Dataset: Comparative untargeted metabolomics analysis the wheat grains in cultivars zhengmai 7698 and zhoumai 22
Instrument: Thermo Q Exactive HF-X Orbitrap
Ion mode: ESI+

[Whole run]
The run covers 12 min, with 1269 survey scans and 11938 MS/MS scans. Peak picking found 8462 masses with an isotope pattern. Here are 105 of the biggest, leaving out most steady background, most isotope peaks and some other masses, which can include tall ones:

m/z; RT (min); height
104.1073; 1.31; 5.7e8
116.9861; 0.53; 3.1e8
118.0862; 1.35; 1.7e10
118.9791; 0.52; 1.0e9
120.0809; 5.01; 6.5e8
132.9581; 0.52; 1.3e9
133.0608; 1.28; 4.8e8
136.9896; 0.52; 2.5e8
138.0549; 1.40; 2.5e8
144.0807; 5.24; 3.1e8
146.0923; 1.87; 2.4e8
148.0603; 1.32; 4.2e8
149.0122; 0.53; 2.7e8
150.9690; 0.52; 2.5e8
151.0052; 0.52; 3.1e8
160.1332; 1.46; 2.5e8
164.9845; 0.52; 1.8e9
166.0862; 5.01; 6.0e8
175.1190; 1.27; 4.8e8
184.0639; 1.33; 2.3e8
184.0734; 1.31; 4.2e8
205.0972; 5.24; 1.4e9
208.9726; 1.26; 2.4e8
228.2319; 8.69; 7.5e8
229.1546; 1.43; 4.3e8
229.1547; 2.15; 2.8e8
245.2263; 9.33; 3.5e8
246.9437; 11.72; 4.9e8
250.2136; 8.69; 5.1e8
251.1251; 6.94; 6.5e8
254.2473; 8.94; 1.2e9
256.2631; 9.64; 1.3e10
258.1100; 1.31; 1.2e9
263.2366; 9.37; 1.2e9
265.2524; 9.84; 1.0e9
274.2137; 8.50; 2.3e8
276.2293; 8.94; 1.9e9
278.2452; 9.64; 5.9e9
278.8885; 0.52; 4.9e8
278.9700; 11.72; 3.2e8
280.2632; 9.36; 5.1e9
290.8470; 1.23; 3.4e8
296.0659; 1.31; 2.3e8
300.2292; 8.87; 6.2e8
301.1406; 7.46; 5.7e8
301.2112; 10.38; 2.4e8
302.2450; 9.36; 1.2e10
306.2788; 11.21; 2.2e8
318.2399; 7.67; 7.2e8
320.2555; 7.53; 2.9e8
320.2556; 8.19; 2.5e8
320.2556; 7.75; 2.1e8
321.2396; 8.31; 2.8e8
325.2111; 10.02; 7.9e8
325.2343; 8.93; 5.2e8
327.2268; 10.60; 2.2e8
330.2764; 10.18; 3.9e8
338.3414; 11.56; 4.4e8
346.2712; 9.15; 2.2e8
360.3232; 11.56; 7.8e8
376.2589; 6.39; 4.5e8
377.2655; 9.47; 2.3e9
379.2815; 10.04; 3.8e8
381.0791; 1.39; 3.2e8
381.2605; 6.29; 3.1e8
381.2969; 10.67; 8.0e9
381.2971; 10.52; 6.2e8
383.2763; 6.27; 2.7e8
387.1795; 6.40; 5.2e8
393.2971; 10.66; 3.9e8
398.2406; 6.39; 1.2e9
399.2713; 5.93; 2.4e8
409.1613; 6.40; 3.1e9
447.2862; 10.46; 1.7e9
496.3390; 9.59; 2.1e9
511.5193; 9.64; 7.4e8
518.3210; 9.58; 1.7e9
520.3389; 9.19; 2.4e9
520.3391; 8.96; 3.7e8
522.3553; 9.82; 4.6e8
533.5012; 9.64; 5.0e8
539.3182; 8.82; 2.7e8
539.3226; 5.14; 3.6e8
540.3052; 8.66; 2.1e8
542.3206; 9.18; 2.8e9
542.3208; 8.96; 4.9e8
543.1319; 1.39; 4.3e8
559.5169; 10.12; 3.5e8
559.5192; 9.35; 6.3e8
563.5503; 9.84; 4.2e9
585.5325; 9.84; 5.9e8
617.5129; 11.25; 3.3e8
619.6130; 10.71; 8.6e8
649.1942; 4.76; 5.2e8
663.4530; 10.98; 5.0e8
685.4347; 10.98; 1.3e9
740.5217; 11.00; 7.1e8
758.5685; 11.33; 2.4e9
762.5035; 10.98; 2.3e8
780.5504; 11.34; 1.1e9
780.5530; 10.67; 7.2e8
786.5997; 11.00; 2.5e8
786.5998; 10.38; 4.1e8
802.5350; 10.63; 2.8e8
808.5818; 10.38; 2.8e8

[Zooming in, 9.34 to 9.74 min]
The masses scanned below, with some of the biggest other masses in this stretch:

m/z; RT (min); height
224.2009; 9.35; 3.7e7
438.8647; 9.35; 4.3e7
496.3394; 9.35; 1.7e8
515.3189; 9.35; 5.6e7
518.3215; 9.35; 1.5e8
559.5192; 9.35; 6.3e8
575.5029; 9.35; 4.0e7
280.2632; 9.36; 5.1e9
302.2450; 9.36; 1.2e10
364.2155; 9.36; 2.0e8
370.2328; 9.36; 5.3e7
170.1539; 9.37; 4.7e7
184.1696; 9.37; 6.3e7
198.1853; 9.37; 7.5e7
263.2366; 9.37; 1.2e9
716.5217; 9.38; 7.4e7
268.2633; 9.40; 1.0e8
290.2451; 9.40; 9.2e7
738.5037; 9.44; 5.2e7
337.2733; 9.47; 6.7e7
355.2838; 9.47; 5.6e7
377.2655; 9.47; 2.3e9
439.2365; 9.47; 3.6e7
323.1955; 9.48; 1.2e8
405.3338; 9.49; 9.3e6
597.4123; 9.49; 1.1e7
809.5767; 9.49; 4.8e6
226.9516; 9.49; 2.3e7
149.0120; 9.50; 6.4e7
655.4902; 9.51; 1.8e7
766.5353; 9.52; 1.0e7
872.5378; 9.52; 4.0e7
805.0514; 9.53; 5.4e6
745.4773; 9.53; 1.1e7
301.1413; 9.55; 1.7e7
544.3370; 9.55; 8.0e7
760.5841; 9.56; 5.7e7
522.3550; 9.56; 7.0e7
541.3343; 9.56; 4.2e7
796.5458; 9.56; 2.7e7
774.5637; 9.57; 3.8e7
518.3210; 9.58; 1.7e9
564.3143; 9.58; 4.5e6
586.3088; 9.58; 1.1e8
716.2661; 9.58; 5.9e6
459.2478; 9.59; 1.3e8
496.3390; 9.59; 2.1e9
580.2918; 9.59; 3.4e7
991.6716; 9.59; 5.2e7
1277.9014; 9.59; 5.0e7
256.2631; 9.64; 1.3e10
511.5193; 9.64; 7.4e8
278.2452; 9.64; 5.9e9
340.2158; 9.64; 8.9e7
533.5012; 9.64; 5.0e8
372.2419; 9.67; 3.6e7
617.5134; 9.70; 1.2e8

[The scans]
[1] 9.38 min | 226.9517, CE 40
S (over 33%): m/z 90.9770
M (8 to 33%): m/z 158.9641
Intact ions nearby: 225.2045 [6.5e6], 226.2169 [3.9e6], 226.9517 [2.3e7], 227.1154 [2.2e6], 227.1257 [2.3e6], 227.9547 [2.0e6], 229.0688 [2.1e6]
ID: Reads as salt cluster ion.

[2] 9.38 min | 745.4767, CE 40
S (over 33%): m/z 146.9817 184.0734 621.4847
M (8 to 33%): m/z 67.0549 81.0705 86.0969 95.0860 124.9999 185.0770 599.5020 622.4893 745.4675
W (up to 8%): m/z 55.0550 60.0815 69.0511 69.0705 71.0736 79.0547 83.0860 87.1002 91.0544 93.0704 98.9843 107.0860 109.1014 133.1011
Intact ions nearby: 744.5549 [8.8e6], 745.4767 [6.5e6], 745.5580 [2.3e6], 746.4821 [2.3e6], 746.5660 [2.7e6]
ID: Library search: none. No confident formula. Fragments with one fitting formula: 95.0860 C7H11+, 93.0704 C7H9+, 86.0969 C5H12N+, 81.0705 C6H9+, 79.0547 C6H7+, 67.0549 C5H7+.

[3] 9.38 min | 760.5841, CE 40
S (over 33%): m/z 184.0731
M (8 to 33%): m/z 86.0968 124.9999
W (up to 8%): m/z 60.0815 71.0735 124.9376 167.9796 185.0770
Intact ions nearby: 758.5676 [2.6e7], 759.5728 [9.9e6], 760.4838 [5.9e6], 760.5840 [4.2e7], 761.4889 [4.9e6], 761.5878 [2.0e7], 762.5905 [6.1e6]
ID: [M+H]+ of PC 34:1, C42H82NO8P (rule-based lipid annotation). Only the total of carbons and double bonds is known.
Fragment ions:
- 184.0731 C5H15NO4P+
- 124.9999 C2H6O4P+
- 86.0968 C5H12N+

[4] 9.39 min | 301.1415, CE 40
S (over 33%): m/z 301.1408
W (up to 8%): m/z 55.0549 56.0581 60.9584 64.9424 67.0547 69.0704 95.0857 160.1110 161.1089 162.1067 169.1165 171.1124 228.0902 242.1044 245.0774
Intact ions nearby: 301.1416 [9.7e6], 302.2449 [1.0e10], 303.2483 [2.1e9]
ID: Tentative composition C16H22NaO4+. A better scan would help confirm this.

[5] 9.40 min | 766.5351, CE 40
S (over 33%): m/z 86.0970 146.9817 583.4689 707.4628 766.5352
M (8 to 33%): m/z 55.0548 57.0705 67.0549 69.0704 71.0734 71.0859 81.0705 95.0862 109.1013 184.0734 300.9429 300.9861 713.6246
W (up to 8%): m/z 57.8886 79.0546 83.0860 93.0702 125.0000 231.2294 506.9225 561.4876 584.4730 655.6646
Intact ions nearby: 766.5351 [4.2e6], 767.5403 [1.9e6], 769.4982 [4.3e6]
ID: Ion C41H78NNaO8P+, likely [M+Na]+ of C41H78NO8P; structure open. Class: Glycerophospholipids.
Fragment ions:
- 766.5352 C41H78NNaO8P+ precursor
- 707.4628 C38H69NaO8P+ (C3H9N lost)
- 146.9817 C2H5NaO4P+
- 109.1013 C8H13+
- 95.0862 C7H11+
- 93.0702 C7H9+
- 86.0970 C5H12N+
- 83.0860 C6H11+
- 81.0705 C6H9+
- 79.0546 C6H7+
- 71.0859 C5H11+
- 69.0704 C5H9+
- 67.0549 C5H7+
- 57.0705 C4H9+
- 55.0548 C4H7+

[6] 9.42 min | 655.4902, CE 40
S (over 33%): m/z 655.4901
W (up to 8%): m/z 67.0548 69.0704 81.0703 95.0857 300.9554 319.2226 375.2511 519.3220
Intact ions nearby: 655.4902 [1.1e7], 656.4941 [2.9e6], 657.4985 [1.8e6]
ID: Tentative composition C39H68NaO6+.

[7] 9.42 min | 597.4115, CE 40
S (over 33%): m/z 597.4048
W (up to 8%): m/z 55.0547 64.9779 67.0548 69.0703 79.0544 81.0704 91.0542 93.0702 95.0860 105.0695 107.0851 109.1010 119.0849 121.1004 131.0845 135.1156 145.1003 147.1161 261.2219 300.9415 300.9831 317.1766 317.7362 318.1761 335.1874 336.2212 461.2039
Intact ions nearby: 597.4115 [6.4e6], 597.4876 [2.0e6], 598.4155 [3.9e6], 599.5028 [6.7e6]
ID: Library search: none. No confident formula. Fragments with one fitting formula: 109.1010 C8H13+, 107.0851 C8H11+, 105.0695 C8H9+, 95.0860 C7H11+, 93.0702 C7H9+, 91.0542 C7H7+, 81.0704 C6H9+, 79.0544 C6H7+, 69.0703 C5H9+, 67.0548 C5H7+, 55.0547 C4H7+. Possible markers: 91.0542 (benzyl or tropylium).

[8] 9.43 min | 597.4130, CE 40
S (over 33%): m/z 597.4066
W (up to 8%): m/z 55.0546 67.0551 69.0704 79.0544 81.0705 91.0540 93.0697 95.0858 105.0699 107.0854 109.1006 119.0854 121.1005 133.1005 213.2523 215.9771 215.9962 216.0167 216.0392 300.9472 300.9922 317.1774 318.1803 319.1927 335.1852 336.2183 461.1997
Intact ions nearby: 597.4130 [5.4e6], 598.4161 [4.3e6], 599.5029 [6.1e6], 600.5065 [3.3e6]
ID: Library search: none. No confident formula. Fragments with one fitting formula: 119.0854 C9H11+, 109.1006 C8H13+, 107.0854 C8H11+, 105.0699 C8H9+, 95.0858 C7H11+, 93.0697 C7H9+, 91.0540 C7H7+, 81.0705 C6H9+, 79.0544 C6H7+, 69.0704 C5H9+, 67.0551 C5H7+, 55.0546 C4H7+. Possible markers: 91.0540 (benzyl or tropylium).

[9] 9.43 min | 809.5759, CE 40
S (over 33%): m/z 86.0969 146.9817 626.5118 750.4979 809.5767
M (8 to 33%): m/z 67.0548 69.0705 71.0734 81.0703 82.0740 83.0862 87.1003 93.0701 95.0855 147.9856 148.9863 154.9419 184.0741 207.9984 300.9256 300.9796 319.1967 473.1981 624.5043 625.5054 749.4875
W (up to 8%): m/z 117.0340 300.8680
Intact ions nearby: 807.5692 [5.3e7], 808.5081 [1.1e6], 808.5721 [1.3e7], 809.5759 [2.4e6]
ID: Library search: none. No confident formula. Fragments with one fitting formula: 95.0855 C7H11+, 93.0701 C7H9+, 86.0969 C5H12N+, 83.0862 C6H11+, 81.0703 C6H9+, 69.0705 C5H9+, 67.0548 C5H7+.

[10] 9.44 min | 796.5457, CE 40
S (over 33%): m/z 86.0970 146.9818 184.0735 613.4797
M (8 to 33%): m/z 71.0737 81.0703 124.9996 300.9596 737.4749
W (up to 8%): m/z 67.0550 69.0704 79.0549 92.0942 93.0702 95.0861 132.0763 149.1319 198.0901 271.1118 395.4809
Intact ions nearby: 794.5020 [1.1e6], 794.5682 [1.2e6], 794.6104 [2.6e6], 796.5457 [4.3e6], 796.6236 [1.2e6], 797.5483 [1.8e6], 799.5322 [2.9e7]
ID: Tentative composition C42H80NNaO9P+. Class: Glycerophospholipids.
Fragment ions:
- 737.4749 C39H71NaO9P+ (C3H9N lost)
- 146.9818 C2H5NaO4P+
- 95.0861 C7H11+
- 86.0970 C5H12N+
- 81.0703 C6H9+
- 79.0549 C6H7+
- 67.0550 C5H7+

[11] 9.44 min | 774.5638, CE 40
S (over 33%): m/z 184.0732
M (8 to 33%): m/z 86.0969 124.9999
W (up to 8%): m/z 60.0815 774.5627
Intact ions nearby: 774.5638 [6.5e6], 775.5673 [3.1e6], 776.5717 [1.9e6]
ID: The ion is C42H81NO9P+. Class: Glycerophospholipids.
Fragment ions:
- 774.5627 C42H81NO9P+ precursor
- 184.0732 C5H15NO4P+
- 124.9999 C2H6O4P+
- 86.0969 C5H12N+

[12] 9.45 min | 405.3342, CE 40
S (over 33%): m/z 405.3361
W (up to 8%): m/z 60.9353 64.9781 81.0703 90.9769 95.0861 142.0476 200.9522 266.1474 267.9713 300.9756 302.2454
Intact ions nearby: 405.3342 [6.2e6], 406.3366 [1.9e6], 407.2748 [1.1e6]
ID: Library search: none. No confident formula. Fragments with one fitting formula: 95.0861 C7H11+, 81.0703 C6H9+.

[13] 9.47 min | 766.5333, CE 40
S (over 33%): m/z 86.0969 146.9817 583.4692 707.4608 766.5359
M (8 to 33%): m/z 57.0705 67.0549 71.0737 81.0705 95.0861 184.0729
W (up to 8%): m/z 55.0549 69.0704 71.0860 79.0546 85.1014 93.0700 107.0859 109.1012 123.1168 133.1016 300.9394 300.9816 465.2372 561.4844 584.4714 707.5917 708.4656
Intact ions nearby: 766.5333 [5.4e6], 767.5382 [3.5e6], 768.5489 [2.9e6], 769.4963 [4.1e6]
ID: Ion C41H78NNaO8P+, likely [M+Na]+ of C41H78NO8P; structure open. Class: Glycerophospholipids.
Fragment ions:
- 766.5359 C41H78NNaO8P+ precursor
- 707.4608 C38H69NaO8P+ (C3H9N lost)
- 561.4844 C34H66NaO4+
- 146.9817 C2H5NaO4P+
- 109.1012 C8H13+
- 95.0861 C7H11+
- 93.0700 C7H9+
- 86.0969 C5H12N+
- 85.1014 C6H13+
- 81.0705 C6H9+
- 79.0546 C6H7+
- 71.0860 C5H11+
- 69.0704 C5H9+
- 67.0549 C5H7+
- 57.0705 C4H9+
- 55.0549 C4H7+

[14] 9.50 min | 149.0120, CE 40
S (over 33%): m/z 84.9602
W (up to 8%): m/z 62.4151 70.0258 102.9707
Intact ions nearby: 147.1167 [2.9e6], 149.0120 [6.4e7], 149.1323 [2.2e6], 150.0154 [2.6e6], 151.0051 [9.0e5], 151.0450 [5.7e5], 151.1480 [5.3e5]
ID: Reads as calcium adduct ion (CaC3H9O4+). A better scan would help confirm this.

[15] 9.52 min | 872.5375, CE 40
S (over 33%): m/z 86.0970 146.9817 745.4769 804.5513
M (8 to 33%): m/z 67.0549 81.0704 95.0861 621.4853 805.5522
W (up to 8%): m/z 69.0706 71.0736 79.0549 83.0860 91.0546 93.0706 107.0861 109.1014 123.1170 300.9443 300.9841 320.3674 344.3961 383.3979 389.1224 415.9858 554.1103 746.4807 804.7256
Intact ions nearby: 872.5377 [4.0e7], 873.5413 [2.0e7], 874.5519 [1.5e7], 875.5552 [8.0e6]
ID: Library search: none. No confident formula. Fragments with one fitting formula: 109.1014 C8H13+, 95.0861 C7H11+, 93.0706 C7H9+, 86.0970 C5H12N+, 81.0704 C6H9+, 79.0549 C6H7+, 67.0549 C5H7+. Possible markers: 86.0970 (leucine or isoleucine immonium).

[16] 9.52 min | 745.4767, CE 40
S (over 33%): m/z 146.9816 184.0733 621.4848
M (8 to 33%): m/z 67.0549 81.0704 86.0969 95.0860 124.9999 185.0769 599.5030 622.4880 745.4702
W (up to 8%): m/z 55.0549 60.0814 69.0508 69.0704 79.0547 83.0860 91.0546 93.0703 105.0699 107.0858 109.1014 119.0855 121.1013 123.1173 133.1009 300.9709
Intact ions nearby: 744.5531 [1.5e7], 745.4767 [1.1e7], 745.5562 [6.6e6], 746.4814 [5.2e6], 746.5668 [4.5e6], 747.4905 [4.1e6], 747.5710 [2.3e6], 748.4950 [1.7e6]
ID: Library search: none. No confident formula. Fragments with one fitting formula: 109.1014 C8H13+, 95.0860 C7H11+, 93.0703 C7H9+, 86.0969 C5H12N+, 81.0704 C6H9+, 79.0547 C6H7+, 69.0704 C5H9+, 67.0549 C5H7+, 55.0549 C4H7+.

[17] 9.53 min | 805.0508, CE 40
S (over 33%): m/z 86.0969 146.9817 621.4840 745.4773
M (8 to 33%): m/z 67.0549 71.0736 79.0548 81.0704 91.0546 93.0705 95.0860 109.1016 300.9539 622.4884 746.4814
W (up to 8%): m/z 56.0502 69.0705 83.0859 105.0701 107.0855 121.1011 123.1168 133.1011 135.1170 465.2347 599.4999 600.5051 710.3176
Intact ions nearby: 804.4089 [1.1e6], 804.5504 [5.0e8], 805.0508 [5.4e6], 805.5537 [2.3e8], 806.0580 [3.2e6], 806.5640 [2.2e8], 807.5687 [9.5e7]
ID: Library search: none. No confident formula. Fragments with one fitting formula: 109.1016 C8H13+, 95.0860 C7H11+, 93.0705 C7H9+, 91.0546 C7H7+, 86.0969 C5H12N+, 81.0704 C6H9+, 79.0548 C6H7+, 69.0705 C5H9+, 67.0549 C5H7+. Possible markers: 86.0969 (leucine or isoleucine immonium). The spectrum may be mixed.

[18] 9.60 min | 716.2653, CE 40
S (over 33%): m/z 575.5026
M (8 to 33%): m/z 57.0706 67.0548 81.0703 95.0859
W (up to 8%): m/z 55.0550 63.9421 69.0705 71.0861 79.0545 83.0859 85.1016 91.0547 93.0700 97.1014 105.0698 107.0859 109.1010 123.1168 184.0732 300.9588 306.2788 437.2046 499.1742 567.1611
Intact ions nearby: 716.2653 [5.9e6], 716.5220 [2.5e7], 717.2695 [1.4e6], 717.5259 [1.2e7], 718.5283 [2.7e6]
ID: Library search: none. No confident formula. Fragments with one fitting formula: 109.1010 C8H13+, 95.0859 C7H11+, 85.1016 C6H13+, 81.0703 C6H9+, 71.0861 C5H11+, 69.0705 C5H9+, 67.0548 C5H7+, 57.0706 C4H9+. The spectrum may be mixed.

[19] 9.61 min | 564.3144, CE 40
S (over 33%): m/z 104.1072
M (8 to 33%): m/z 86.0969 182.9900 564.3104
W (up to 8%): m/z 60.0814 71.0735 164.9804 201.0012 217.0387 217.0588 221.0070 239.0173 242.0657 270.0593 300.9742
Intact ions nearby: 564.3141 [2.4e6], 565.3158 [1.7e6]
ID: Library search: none. No confident formula. Fragments with one fitting formula: 104.1072 C5H14NO+, 86.0969 C5H12N+. Possible markers: 104.1072 (choline).

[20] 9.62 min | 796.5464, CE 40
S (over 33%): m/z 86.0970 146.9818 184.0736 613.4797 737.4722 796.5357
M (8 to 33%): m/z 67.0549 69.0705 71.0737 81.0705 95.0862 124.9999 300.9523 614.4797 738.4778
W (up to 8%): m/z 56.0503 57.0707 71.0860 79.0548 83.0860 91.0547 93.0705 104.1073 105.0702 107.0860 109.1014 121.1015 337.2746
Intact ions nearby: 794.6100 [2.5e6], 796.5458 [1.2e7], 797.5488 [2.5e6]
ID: Probably PC 34:2;O, C42H80NO9P, as [M+Na]+.
Fragment ions:
- 737.4722 C39H71NaO9P+ (C3H9N lost)
- 146.9818 C2H5NaO4P+
- 121.1015 C9H13+
- 109.1014 C8H13+
- 107.0860 C8H11+
- 104.1073 C5H14NO+
- 95.0862 C7H11+
- 93.0705 C7H9+
- 91.0547 C7H7+
- 86.0970 C5H12N+
- 83.0860 C6H11+
- 81.0705 C6H9+
- 79.0548 C6H7+
- 69.0705 C5H9+
- 67.0549 C5H7+
- 57.0707 C4H9+

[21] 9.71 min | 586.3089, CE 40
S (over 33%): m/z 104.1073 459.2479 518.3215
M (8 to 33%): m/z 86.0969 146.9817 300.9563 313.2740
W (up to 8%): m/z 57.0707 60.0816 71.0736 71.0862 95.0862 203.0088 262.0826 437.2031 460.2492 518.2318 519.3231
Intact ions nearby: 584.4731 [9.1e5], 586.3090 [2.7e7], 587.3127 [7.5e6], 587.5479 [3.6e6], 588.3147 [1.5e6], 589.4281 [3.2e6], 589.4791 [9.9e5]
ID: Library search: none. No confident formula. Fragments with one fitting formula: 104.1073 C5H14NO+, 86.0969 C5H12N+. Possible markers: 104.1073 (choline), 86.0969 (leucine or isoleucine immonium).

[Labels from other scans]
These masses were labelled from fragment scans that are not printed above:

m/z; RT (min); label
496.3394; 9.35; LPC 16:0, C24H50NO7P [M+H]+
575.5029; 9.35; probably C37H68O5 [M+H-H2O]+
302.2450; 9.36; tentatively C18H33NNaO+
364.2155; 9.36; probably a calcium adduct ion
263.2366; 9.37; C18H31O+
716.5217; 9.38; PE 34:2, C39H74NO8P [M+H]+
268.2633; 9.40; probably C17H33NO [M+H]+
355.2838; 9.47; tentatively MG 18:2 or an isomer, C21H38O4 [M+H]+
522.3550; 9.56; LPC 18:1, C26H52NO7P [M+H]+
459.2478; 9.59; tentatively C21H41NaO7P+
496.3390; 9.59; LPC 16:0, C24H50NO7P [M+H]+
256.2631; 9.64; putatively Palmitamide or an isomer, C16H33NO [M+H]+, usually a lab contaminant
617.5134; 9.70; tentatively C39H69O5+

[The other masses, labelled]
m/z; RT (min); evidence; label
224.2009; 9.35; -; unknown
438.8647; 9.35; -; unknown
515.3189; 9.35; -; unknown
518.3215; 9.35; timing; probably [M+Na]+ of the molecule that gives 496.3394 (LPC 16:0)
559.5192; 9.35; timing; probably [2M+H]+ of the molecule that gives 302.2450 (tentatively C18H33NO)
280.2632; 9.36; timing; probably [M+H]+ of the molecule that gives 302.2450 (tentatively C18H33NO)
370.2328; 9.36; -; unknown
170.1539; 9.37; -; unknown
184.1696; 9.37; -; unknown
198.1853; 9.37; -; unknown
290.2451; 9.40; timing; probably [M+Na]+ of the molecule that gives 268.2633 (C17H33NO)
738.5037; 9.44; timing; probably [M+Na]+ of the molecule that gives 716.5217 (PE 34:2)
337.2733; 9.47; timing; probably [M+H-H2O]+ of the molecule that gives 355.2838 (tentatively MG 18:2 or an isomer)
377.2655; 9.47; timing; probably [M+Na]+ of the molecule that gives 355.2838 (tentatively MG 18:2 or an isomer)
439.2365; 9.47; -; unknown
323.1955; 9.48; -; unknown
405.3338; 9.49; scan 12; unknown
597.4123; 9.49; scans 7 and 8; unknown
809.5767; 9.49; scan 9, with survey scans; probably an isotope peak of 806.5640
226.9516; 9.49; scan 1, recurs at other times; probably a salt cluster ion (perhaps background, or a peak's tail)
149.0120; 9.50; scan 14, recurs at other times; probably a calcium adduct ion (perhaps background, or a peak's tail)
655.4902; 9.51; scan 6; tentatively C39H68NaO6+
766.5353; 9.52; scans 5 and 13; probably C41H78NO8P [M+Na]+
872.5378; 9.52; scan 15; unknown
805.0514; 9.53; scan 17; unknown
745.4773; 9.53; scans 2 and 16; unknown
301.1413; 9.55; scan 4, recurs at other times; tentatively C16H22NaO4+ (perhaps background, or a peak's tail)
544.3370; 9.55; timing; probably [M+Na]+ of the molecule that gives 522.3550 (LPC 18:1)
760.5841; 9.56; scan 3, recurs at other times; PC 34:1, C42H82NO8P [M+H]+ (perhaps background, or a peak's tail)
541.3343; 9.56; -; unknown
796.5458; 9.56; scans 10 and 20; likely PC 34:2;O, C42H80NO9P [M+Na]+
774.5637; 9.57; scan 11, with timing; probably [M+H]+ of the molecule that gives 796.5458 (likely PC 34:2;O)
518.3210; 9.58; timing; probably [M+Na]+ of the molecule that gives 496.3390 (LPC 16:0)
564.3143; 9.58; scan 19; unknown
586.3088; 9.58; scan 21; unknown
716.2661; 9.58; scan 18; unknown
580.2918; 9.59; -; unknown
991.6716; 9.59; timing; probably [2M+H]+ of the molecule that gives 496.3390 (LPC 16:0)
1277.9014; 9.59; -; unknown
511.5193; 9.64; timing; probably [2M+H]+ of the molecule that gives 256.2631 (putatively Palmitamide or an isomer), usually a lab contaminant
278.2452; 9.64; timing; probably [M+Na]+ of the molecule that gives 256.2631 (putatively Palmitamide or an isomer), usually a lab contaminant
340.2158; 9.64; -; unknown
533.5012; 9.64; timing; probably [2M+Na]+ of the molecule that gives 256.2631 (putatively Palmitamide or an isomer), usually a lab contaminant
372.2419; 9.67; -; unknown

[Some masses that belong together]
- At 9.35 min, 2 masses probably come from one molecule, LPC 16:0 (C24H50NO7P): 496.3394 [M+H]+ and 518.3215 [M+Na]+.
- At 9.36 min, 3 masses probably come from one molecule, C18H33NO: 302.2450 [M+Na]+, 280.2632 [M+H]+ and 559.5192 [2M+H]+.
- At 9.38 min, 2 masses probably come from one molecule, PE 34:2 (C39H74NO8P): 716.5217 [M+H]+ and 738.5037 [M+Na]+.
- At 9.40 min, 2 masses probably come from one molecule, C17H33NO: 268.2633 [M+H]+ and 290.2451 [M+Na]+.
- At 9.47 min, 3 masses probably come from one molecule, tentatively MG 18:2 or an isomer (C21H38O4): 355.2838 [M+H]+, 377.2655 [M+Na]+ and 337.2733 [M+H-H2O]+.
- At 9.56 min, 2 masses probably come from one molecule, likely PC 34:2;O (C42H80NO9P): 796.5458 [M+Na]+ and 774.5637 [M+H]+.
- At 9.56 min, 2 masses probably come from one molecule, LPC 18:1 (C26H52NO7P): 522.3550 [M+H]+ and 544.3370 [M+Na]+.
- At 9.59 min, 3 masses probably come from one molecule, LPC 16:0 (C24H50NO7P): 496.3390 [M+H]+, 518.3210 [M+Na]+ and 991.6716 [2M+H]+.
- At 9.64 min, 4 masses probably come from one molecule, putatively Palmitamide or an isomer (C16H33NO), usually a lab contaminant: 256.2631 [M+H]+, 278.2452 [M+Na]+, 511.5193 [2M+H]+ and 533.5012 [2M+Na]+.